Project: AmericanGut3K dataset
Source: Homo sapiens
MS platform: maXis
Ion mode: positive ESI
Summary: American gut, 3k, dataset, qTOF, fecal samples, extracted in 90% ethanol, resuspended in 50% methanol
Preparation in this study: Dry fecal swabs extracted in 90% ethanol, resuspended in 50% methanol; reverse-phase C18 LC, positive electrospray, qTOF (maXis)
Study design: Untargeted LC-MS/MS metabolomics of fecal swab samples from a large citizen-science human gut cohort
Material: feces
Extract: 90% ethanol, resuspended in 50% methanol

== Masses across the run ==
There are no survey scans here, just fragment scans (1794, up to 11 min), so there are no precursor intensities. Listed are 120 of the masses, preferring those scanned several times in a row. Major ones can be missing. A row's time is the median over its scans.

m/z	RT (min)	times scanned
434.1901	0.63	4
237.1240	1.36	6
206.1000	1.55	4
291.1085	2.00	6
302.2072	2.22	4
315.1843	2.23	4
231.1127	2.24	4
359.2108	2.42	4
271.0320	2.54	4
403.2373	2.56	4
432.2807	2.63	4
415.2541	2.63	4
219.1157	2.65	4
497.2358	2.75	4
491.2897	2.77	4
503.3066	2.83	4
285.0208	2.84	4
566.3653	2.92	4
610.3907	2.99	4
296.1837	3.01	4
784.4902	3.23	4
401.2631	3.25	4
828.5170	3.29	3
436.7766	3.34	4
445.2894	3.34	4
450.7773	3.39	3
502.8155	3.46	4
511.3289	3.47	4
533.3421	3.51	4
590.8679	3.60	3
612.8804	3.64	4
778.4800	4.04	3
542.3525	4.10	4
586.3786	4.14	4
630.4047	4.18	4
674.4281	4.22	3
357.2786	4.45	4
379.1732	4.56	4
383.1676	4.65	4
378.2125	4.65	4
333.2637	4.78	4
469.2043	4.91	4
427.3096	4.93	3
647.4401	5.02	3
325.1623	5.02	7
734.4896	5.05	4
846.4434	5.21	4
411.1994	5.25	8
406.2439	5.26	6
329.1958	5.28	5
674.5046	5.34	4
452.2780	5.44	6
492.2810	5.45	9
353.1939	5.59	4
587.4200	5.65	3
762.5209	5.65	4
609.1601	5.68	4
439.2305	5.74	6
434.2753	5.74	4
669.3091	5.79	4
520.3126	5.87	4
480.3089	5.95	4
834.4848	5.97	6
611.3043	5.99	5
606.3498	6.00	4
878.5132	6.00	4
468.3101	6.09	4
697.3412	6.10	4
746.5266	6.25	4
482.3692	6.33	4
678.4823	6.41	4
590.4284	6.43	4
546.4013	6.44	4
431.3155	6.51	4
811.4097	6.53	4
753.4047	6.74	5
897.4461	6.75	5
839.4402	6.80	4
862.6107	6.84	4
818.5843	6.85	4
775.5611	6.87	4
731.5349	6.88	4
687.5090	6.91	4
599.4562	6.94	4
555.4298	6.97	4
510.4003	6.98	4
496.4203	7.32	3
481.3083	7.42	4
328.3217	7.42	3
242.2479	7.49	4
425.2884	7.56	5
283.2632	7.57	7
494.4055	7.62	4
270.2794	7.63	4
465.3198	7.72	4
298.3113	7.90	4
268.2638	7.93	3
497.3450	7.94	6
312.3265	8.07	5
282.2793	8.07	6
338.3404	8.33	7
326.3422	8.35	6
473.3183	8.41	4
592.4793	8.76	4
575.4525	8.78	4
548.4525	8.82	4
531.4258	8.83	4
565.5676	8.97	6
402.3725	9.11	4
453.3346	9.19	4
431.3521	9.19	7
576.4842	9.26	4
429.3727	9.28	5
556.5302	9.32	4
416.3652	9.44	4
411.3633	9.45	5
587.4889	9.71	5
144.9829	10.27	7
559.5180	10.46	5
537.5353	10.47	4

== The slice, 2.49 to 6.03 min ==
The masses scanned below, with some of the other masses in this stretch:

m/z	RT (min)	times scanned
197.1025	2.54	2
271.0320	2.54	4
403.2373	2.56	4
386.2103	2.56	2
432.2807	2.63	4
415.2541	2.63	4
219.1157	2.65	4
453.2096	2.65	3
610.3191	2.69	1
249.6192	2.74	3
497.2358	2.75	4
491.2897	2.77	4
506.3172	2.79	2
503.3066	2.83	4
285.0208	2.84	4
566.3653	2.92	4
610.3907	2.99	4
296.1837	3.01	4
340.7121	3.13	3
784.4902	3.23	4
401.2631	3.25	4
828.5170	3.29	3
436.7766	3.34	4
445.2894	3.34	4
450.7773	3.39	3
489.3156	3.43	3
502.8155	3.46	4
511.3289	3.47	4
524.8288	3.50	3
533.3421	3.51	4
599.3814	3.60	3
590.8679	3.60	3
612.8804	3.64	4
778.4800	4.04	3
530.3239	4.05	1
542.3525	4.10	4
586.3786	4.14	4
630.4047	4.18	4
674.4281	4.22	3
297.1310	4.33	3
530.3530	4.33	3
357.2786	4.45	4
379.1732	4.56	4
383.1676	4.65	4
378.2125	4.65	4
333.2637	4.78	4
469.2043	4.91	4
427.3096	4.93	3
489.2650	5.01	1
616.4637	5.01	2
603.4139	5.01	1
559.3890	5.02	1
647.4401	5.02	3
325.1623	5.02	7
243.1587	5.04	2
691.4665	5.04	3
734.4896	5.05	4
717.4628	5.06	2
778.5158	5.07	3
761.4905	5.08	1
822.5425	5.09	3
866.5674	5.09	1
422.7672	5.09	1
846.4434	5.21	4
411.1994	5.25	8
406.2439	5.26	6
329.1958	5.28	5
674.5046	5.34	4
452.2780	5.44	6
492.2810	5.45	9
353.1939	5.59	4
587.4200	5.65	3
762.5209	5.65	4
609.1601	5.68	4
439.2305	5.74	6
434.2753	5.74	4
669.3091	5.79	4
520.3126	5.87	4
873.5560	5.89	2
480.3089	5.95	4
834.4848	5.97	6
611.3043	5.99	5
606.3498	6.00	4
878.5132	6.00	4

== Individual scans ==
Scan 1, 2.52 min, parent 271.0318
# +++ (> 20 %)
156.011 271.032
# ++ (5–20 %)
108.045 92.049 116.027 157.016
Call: [M+H]+, C9H10N4O2S2, n1nc(C)sc1NS(=O)(=O)c1ccc(N)cc1, sulfamethizole [level 2]. Class: Benzene and substituted derivatives.
Peak assignments: 92.049 C6H6N+ from *c1ccc(N)cc1 | 108.045 C6H6NO+ | 116.027 C3H6N3S+ | 156.011 C6H6NO2S+ from *S(=O)(=O)c1ccc(N)cc1 | 271.032 precursor

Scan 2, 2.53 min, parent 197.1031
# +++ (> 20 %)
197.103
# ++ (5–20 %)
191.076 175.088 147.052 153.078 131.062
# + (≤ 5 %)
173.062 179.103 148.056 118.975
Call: No confident formula. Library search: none.

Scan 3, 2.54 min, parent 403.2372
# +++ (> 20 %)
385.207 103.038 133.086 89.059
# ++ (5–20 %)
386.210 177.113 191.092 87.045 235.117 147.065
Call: Likely magnesium adduct ion: MgC14H36N4O6Na+.

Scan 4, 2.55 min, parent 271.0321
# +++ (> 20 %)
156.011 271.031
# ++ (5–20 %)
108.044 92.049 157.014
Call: Putatively sulfamethizole (C9H10N4O2S2, [M+H]+): c1(NS(=O)(=O)c2ccc(N)cc2)nnc(C)s1. Belongs to Benzenoids > Benzene and substituted derivatives.
Peak assignments: 92.049 C6H6N+ from *c1ccc(N)cc1 | 108.044 C6H6NO+ | 156.011 C6H6NO2S+ from *S(=O)(=O)c1ccc(N)cc1 | 271.031 precursor

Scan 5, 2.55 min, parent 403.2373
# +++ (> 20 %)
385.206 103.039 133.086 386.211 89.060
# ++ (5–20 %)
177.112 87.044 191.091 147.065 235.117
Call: Likely magnesium adduct ion: MgC14H36N4O6Na+.

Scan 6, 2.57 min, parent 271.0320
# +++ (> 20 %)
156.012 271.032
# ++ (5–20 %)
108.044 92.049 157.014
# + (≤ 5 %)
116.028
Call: Level 2: sulfamethizole | C9H10N4O2S2 | [M+H]+ | c1(N)ccc(S(=O)(=O)Nc2nnc(C)s2)cc1. Class: Benzene and substituted derivatives.
Peak assignments: 92.049 C6H6N+ from *c1ccc(N)cc1 | 108.044 C6H6NO+ | 116.028 C3H6N3S+ | 156.012 C6H6NO2S+ from *S(=O)(=O)c1ccc(N)cc1 | 271.032 precursor

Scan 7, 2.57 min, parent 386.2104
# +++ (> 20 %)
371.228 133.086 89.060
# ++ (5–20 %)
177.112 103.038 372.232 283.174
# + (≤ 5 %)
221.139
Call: Likely magnesium adduct ion: MgC13H34N2O9+. This scan alone may not settle the call.

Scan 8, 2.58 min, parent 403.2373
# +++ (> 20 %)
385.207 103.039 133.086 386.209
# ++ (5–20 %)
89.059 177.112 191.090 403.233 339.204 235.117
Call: Likely magnesium adduct ion: MgC14H36N4O6Na+.

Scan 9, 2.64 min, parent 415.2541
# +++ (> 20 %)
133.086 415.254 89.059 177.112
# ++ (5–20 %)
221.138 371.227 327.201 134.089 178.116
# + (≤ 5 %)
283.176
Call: [M+H]+ of Nonaethylene glycol (C18H38O10); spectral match. C(O)COCCOCCOCCOCCOCCOCCOCCOCCO. Belongs to Organic oxygen compounds / Organooxygen compounds.
Peak assignments: 89.059 C4H9O2+ from *CCOCCO | 177.112 C8H17O4+ from *CCOCCOCCOCCO | 221.138 C10H21O5+ from *CCOCCOCCOCCOCCO | 283.176 C12H27O7+ from *OCCOCCOCCOCCOCCOCCO | 327.201 C14H31O8+ from *OCCOCCOCCOCCOCCOCCOCCO | 371.227 C16H35O9+ (loss of C2H4O) | 415.254 precursor

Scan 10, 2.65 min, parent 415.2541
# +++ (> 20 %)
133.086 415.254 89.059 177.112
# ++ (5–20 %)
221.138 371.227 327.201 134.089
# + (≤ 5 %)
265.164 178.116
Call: Neutral formula C18H38O10 ([M+H]+); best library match Nonaethylene glycol, SMILES OCCOCCOCCOCCOCCOCCOCCOCCOCCO. Belongs to Organic oxygen compounds / Organooxygen compounds.
Peak assignments: 89.059 C4H9O2+ from *CCOCCO | 177.112 C8H17O4+ from *CCOCCOCCOCCO | 221.138 C10H21O5+ from *CCOCCOCCOCCOCCO | 265.164 C12H25O6+ from *CCOCCOCCOCCOCCOCCO | 327.201 C14H31O8+ from *OCCOCCOCCOCCOCCOCCOCCO | 371.227 C16H35O9+ (loss of C2H4O) | 415.254 precursor

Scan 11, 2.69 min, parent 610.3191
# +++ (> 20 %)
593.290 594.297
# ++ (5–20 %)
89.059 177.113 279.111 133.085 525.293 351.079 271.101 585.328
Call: Precursor loses NH3 to 593.290. Small ions: 89.059 C4H9O2+. No confident formula. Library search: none.

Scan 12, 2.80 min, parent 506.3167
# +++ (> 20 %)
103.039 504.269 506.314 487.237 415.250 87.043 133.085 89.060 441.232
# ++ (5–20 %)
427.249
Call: C21H48NO12+; most likely C21H44O12 as [M+NH4]+. No structure assigned.
Peak assignments: 87.043 C4H7O2+ | 89.060 C4H9O2+ | 103.039 C4H7O3+ | 415.250 C18H39O10+ (loss of C3H9NO2) | 506.314 precursor

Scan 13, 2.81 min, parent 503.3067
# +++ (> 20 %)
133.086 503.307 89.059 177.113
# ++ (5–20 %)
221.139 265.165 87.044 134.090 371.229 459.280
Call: Formula C22H46O12, ion [M+H]+. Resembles undecaethylene glycol (OCCOCCOCCOCCOCCOCCOCCOCCOCCOCCOCCO) but not peak for peak; possibly an isomer. Belongs to Organooxygen compounds.
Peak assignments: 87.044 C4H7O2+ | 89.059 C4H9O2+ | 177.113 C8H17O4+ | 221.139 C10H21O5+ | 265.165 C12H25O6+ | 503.307 precursor

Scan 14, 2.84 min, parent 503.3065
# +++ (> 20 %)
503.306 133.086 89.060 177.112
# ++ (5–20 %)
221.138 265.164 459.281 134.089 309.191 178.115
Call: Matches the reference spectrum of undecaethylene glycol. Formula C22H46O12, ion [M+H]+, structure OCCOCCOCCOCCOCCOCCOCCOCCOCCOCCOCCO. Class: Organic oxygen compounds > Organooxygen compounds.
Peak assignments: 89.060 C4H9O2+ from *CCOCCO | 177.112 C8H17O4+ from *CCOCCOCCOCCO | 221.138 C10H21O5+ from *CCOCCOCCOCCOCCO | 265.164 C12H25O6+ from *CCOCCOCCOCCOCCOCCO | 459.281 C20H43O11+ (loss of C2H4O) | 503.306 precursor

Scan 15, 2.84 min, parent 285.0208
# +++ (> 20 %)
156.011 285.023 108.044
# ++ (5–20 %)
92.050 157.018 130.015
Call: Formula C10H9ClN4O2S, ion [M+H]+. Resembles Sulfachloropyridazine (Nc1ccc(S(=O)(=O)Nc2ccc(Cl)nn2)cc1) but not peak for peak; possibly an isomer. The isomer Sulfaclozine (Nc1ccc(S(=O)(=O)Nc2cncc(Cl)n2)cc1) fits about as well. Class: Benzene and substituted derivatives.
Peak assignments: 92.050 C6H6N+ | 108.044 C6H6NO+ | 156.011 C6H6NO2S+ | 285.023 precursor

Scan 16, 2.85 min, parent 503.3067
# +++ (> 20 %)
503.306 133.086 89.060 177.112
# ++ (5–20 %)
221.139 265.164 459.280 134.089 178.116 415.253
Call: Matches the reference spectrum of undecaethylene glycol. Formula C22H46O12, ion [M+H]+, structure O(CCOCCOCCO)CCOCCOCCOCCOCCOCCOCCOCCO. (Organooxygen compounds).
Peak assignments: 89.060 C4H9O2+ from *CCOCCO | 177.112 C8H17O4+ from *CCOCCOCCOCCO | 221.139 C10H21O5+ from *CCOCCOCCOCCOCCO | 265.164 C12H25O6+ from *CCOCCOCCOCCOCCOCCO | 459.280 C20H43O11+ (loss of C2H4O) | 503.306 precursor

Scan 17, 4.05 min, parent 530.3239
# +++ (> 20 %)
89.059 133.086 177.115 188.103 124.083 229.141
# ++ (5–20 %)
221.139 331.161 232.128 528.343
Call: Small ions: 89.059 C4H9O2+. No confident formula. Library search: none.

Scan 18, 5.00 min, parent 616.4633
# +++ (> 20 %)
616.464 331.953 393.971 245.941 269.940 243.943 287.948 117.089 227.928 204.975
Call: Tentative composition C30H66NO11+. This scan alone may not settle the call. Much of the strong signal is not assigned to this ion.

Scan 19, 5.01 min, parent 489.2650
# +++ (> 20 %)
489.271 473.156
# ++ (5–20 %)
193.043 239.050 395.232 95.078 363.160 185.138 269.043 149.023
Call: No confident formula. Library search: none.

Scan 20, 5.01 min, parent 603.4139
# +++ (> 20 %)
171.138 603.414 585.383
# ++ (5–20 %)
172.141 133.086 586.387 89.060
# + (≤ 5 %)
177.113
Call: Small ions: 171.138 C10H19O2+, 89.060 C4H9O2+. Tentative formulas, best first: C38H55N2O4+, score 0.33. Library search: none.

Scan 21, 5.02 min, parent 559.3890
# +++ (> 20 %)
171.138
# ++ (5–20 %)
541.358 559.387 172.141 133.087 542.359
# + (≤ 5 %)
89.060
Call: Small ions: 171.138 C10H19O2+. No confident formula. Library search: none.

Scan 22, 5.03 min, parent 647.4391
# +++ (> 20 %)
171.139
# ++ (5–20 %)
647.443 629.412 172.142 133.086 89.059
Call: Small ions: 171.139 C10H19O2+, 89.059 C4H9O2+. No confident formula. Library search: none.

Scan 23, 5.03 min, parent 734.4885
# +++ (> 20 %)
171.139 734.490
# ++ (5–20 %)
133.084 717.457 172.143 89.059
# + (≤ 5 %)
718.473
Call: Tentative composition C34H72NO15+. This ion alone may not settle the call.

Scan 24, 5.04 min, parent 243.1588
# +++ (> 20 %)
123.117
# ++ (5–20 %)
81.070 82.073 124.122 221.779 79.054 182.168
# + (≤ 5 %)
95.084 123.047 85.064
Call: Tentative composition C13H23O4+.
Ranked candidates for C13H22O4 [M+H]+: COC(=O)C1(C)CCC(C(=O)OC)(C(C)C)C1: 12% | [2-(acetyloxymethyl)-3-methylcyclohexyl]methyl acetate, CC(=O)OCC1CCCC(C)C1COC(C)=O: 4% | CC(=O)OCC1CCCCC1(C)COC(C)=O: 3% | none of these: 81%
Peak assignments: 79.054 C6H7+ | 81.070 C6H9+ | 85.064 C5H9O+ | 123.117 C9H15+

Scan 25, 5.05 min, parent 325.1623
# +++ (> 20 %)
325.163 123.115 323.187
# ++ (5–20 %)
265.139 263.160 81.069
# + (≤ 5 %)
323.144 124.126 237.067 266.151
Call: Tentative composition C15H26NaO6+. This scan alone may not settle the call.

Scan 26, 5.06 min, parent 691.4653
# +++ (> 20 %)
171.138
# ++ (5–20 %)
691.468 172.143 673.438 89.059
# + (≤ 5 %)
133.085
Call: [M+NH4]+ of C32H64O14; best candidate, uncertain: CCCCCCCC(=O)OCCOCCOCCOCCOCCOCCOCCOCCOCCOCCOCCOCCO. What was isolated is the M+1 isotope of that ion.

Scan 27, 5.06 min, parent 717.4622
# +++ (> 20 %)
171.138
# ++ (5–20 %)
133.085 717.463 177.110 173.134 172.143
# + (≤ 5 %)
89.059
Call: [M+H]+ of C34H68O15, probably CCCCCCCC(=O)OCCOCCOCCOCCOCCOCCOCCOCCOCCOCCOCCOCCOCCO. Likely class: Fatty Acyls.
Ranked candidates for C34H68O15 [M+H]+: CCCCCCCC(=O)OCCOCCOCCOCCOCCOCCOCCOCCOCCOCCOCCOCCOCCO: 71% | none of these: 29%
Peak assignments: 89.059 C4H9O2+ from *CCOCCO | 171.138 C10H19O2+ from *CCOC(=O)CCCCCCC | 717.463 precursor

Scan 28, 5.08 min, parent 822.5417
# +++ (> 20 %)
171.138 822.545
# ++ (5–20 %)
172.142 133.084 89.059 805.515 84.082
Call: Tentative composition C38H80NO17+. This ion alone may not settle the call.
Peak assignments: 89.059 C4H9O2+ | 171.138 C10H19O2+ | 805.515 C38H77O17+ (loss of NH3) | 822.545 precursor

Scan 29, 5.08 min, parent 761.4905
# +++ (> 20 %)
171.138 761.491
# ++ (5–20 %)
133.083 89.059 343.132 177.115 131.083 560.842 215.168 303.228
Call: Tentative composition C36H73O16+.
Ranked candidates for C36H72O16 [M+H]+: CCCCC(CC)C(=O)OCCOCCOCCOCCOCCOCCOCCOCCOCCOCCOCCOCCOCCOCCO: 15% | CCCCCCCC(=O)OCCOCCOCCOCCOCCOCCOCCOCCOCCOCCOCCOCCOCCOCCO: 11% | none of these: 74%
Peak assignments: 89.059 C4H9O2+ | 171.138 C10H19O2+ | 343.132 C23H19O3+ | 761.491 precursor

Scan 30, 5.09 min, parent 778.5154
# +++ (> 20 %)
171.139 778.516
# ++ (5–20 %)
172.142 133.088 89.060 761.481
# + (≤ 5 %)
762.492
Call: Ion formula C36H76NO16+; adduct and structure open. This ion alone may not settle the call.

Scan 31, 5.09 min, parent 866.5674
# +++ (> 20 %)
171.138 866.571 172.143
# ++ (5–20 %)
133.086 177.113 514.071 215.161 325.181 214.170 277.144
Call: [M+NH4]+ of C40H80O18; best candidate, uncertain: CCCCCCCC(=O)OCCOCCOCCOCCOCCOCCOCCOCCOCCOCCOCCOCCOCCOCCOCCOCCO. Likely class: Fatty Acyls. This scan alone may not settle the call.
Ranked candidates for C40H80O18 [M+NH4]+: CCCCCCCC(=O)OCCOCCOCCOCCOCCOCCOCCOCCOCCOCCOCCOCCOCCOCCOCCOCCO: 68% | none of these: 32%
Peak assignments: 171.138 C10H19O2+ | 177.113 C8H17O4+ | 277.144 C16H21O4+ | 325.181 C21H25O3+ | 866.571 precursor

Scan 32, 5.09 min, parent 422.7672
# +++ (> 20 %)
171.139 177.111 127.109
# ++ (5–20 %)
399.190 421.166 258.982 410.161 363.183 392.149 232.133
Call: Small ions: 171.139 C10H19O2+. No confident formula. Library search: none.

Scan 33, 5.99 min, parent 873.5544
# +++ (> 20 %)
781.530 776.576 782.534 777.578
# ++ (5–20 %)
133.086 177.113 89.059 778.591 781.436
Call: Tentative composition C46H82O13P+. The call may need more than this one scan.

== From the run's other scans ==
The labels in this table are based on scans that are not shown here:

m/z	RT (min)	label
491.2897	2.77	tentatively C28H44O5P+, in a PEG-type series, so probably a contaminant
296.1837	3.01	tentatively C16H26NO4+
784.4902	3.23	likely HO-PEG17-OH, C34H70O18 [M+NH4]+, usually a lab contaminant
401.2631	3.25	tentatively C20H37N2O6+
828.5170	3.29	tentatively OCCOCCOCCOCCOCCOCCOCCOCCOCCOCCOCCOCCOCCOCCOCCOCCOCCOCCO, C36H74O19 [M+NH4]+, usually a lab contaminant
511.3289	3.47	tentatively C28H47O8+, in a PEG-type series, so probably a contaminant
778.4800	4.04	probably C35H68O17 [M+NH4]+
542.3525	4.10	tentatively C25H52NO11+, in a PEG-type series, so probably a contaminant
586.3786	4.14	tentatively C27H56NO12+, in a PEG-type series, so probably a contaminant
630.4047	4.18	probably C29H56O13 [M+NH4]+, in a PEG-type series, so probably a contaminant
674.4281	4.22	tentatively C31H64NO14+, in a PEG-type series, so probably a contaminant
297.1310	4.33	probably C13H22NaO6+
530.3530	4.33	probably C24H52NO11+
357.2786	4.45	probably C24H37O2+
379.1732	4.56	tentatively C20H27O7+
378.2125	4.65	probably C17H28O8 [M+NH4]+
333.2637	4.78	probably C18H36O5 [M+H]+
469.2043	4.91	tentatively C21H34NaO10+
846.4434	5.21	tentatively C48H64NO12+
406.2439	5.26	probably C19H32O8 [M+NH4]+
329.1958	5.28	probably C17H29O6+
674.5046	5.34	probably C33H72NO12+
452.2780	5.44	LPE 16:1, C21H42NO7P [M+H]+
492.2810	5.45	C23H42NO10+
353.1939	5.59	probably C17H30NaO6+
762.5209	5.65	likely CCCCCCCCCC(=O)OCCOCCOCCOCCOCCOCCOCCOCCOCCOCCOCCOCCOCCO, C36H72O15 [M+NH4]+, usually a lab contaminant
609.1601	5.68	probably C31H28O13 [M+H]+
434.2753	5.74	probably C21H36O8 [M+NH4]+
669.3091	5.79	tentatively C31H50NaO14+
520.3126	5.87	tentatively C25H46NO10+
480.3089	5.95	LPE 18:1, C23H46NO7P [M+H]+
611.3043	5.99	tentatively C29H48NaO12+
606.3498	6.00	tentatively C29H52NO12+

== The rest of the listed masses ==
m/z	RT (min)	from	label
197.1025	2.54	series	probably an ethoxylated polymer, in a series 44.026 Da apart in neutral mass
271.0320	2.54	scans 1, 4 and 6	putatively sulfamethizole, C9H10N4O2S2 [M+H]+, often an added standard
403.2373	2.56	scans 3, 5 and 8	probably a magnesium adduct ion, in a PEG-type series, so probably a contaminant
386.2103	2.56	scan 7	probably a magnesium adduct ion, in a PEG-type series, so probably a contaminant
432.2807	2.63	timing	probably [M+NH4]+ of the molecule that gives 415.2541 (putatively Nonaethylene glycol), usually a lab contaminant
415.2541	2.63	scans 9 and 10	putatively Nonaethylene glycol, C18H38O10 [M+H]+, usually a lab contaminant
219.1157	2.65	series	probably an ethoxylated polymer, in a series 44.026 Da apart in neutral mass
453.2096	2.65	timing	probably [M+K]+ of the molecule that gives 415.2541 (putatively Nonaethylene glycol), usually a lab contaminant
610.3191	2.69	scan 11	unlabelled
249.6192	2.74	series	probably an ethoxylated polymer, in a series 44.026 Da apart in neutral mass
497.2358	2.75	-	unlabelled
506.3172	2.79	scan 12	probably C21H44O12 [M+NH4]+, in a PEG-type series, so probably a contaminant
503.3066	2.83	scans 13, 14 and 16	putatively undecaethylene glycol, C22H46O12 [M+H]+, usually a lab contaminant
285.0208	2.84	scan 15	tentatively Sulfachloropyridazine or an isomer, C10H9ClN4O2S [M+H]+, often an added standard
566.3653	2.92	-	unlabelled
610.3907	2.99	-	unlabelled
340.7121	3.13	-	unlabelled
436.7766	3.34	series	probably an ethoxylated polymer, in a series 44.026 Da apart in neutral mass
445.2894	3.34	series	probably an ethoxylated polymer, in a series 44.026 Da apart in neutral mass
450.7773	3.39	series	probably an ethoxylated polymer, in a series 44.026 Da apart in neutral mass
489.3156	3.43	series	probably an ethoxylated polymer, in a series 44.026 Da apart in neutral mass
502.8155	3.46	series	probably an ethoxylated polymer, in a series 44.026 Da apart in neutral mass
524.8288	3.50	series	probably an ethoxylated polymer, in a series 44.026 Da apart in neutral mass
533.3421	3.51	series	probably an ethoxylated polymer, in a series 44.026 Da apart in neutral mass
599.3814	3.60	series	probably an ethoxylated polymer, in a series 44.026 Da apart in neutral mass
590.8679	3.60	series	probably an ethoxylated polymer, in a series 44.026 Da apart in neutral mass
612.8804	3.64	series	probably an ethoxylated polymer, in a series 44.026 Da apart in neutral mass
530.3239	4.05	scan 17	unlabelled
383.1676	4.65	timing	probably [M+Na]+ of the molecule that gives 378.2125 (C17H28O8)
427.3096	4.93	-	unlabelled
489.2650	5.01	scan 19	unlabelled
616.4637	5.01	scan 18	tentatively C30H66NO11+ (the spectrum may be mixed)
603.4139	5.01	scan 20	unlabelled
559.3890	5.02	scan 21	unlabelled
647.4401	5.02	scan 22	unlabelled
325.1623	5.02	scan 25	tentatively C15H26NaO6+
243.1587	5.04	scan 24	tentatively C13H23O4+
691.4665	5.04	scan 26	perhaps an isotope peak of C32H68NO14+
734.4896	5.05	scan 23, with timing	probably [M+NH4]+ of the molecule that gives 717.4628 (C34H68O15), usually a lab contaminant
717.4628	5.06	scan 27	likely CCCCCCCC(=O)OCCOCCOCCOCCOCCOCCOCCOCCOCCOCCOCCOCCOCCO, C34H68O15 [M+H]+, usually a lab contaminant
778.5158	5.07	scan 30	probably C36H76NO16+
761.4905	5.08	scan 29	tentatively C36H73O16+
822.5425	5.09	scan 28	tentatively C38H80NO17+
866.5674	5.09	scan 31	tentatively CCCCCCCC(=O)OCCOCCOCCOCCOCCOCCOCCOCCOCCOCCOCCOCCOCCOCCOCCOCCO, C40H80O18 [M+NH4]+, usually a lab contaminant
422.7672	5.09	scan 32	unlabelled
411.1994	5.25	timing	probably [M+Na]+ of the molecule that gives 406.2439 (C19H32O8)
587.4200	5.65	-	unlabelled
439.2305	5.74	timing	probably [M+Na]+ of the molecule that gives 434.2753 (C21H36O8)
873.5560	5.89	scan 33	tentatively C46H82O13P+
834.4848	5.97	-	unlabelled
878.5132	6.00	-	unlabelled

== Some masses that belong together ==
- At 2.63 min, 3 masses probably come from one molecule, putatively Nonaethylene glycol (C18H38O10), usually a lab contaminant: 415.2541 [M+H]+, 432.2807 [M+NH4]+ and 453.2096 [M+K]+.
- At 4.65 min, 2 masses probably come from one molecule, C17H28O8: 378.2125 [M+NH4]+ and 383.1676 [M+Na]+.
- At 5.06 min, 2 masses probably come from one molecule, likely CCCCCCCC(=O)OCCOCCOCCOCCOCCOCCOCCOCCOCCOCCOCCOCCOCCO (C34H68O15), usually a lab contaminant: 717.4628 [M+H]+ and 734.4896 [M+NH4]+.
- At 5.26 min, 2 masses probably come from one molecule, C19H32O8: 406.2439 [M+NH4]+ and 411.1994 [M+Na]+.
- At 5.74 min, 2 masses probably come from one molecule, C21H36O8: 434.2753 [M+NH4]+ and 439.2305 [M+Na]+.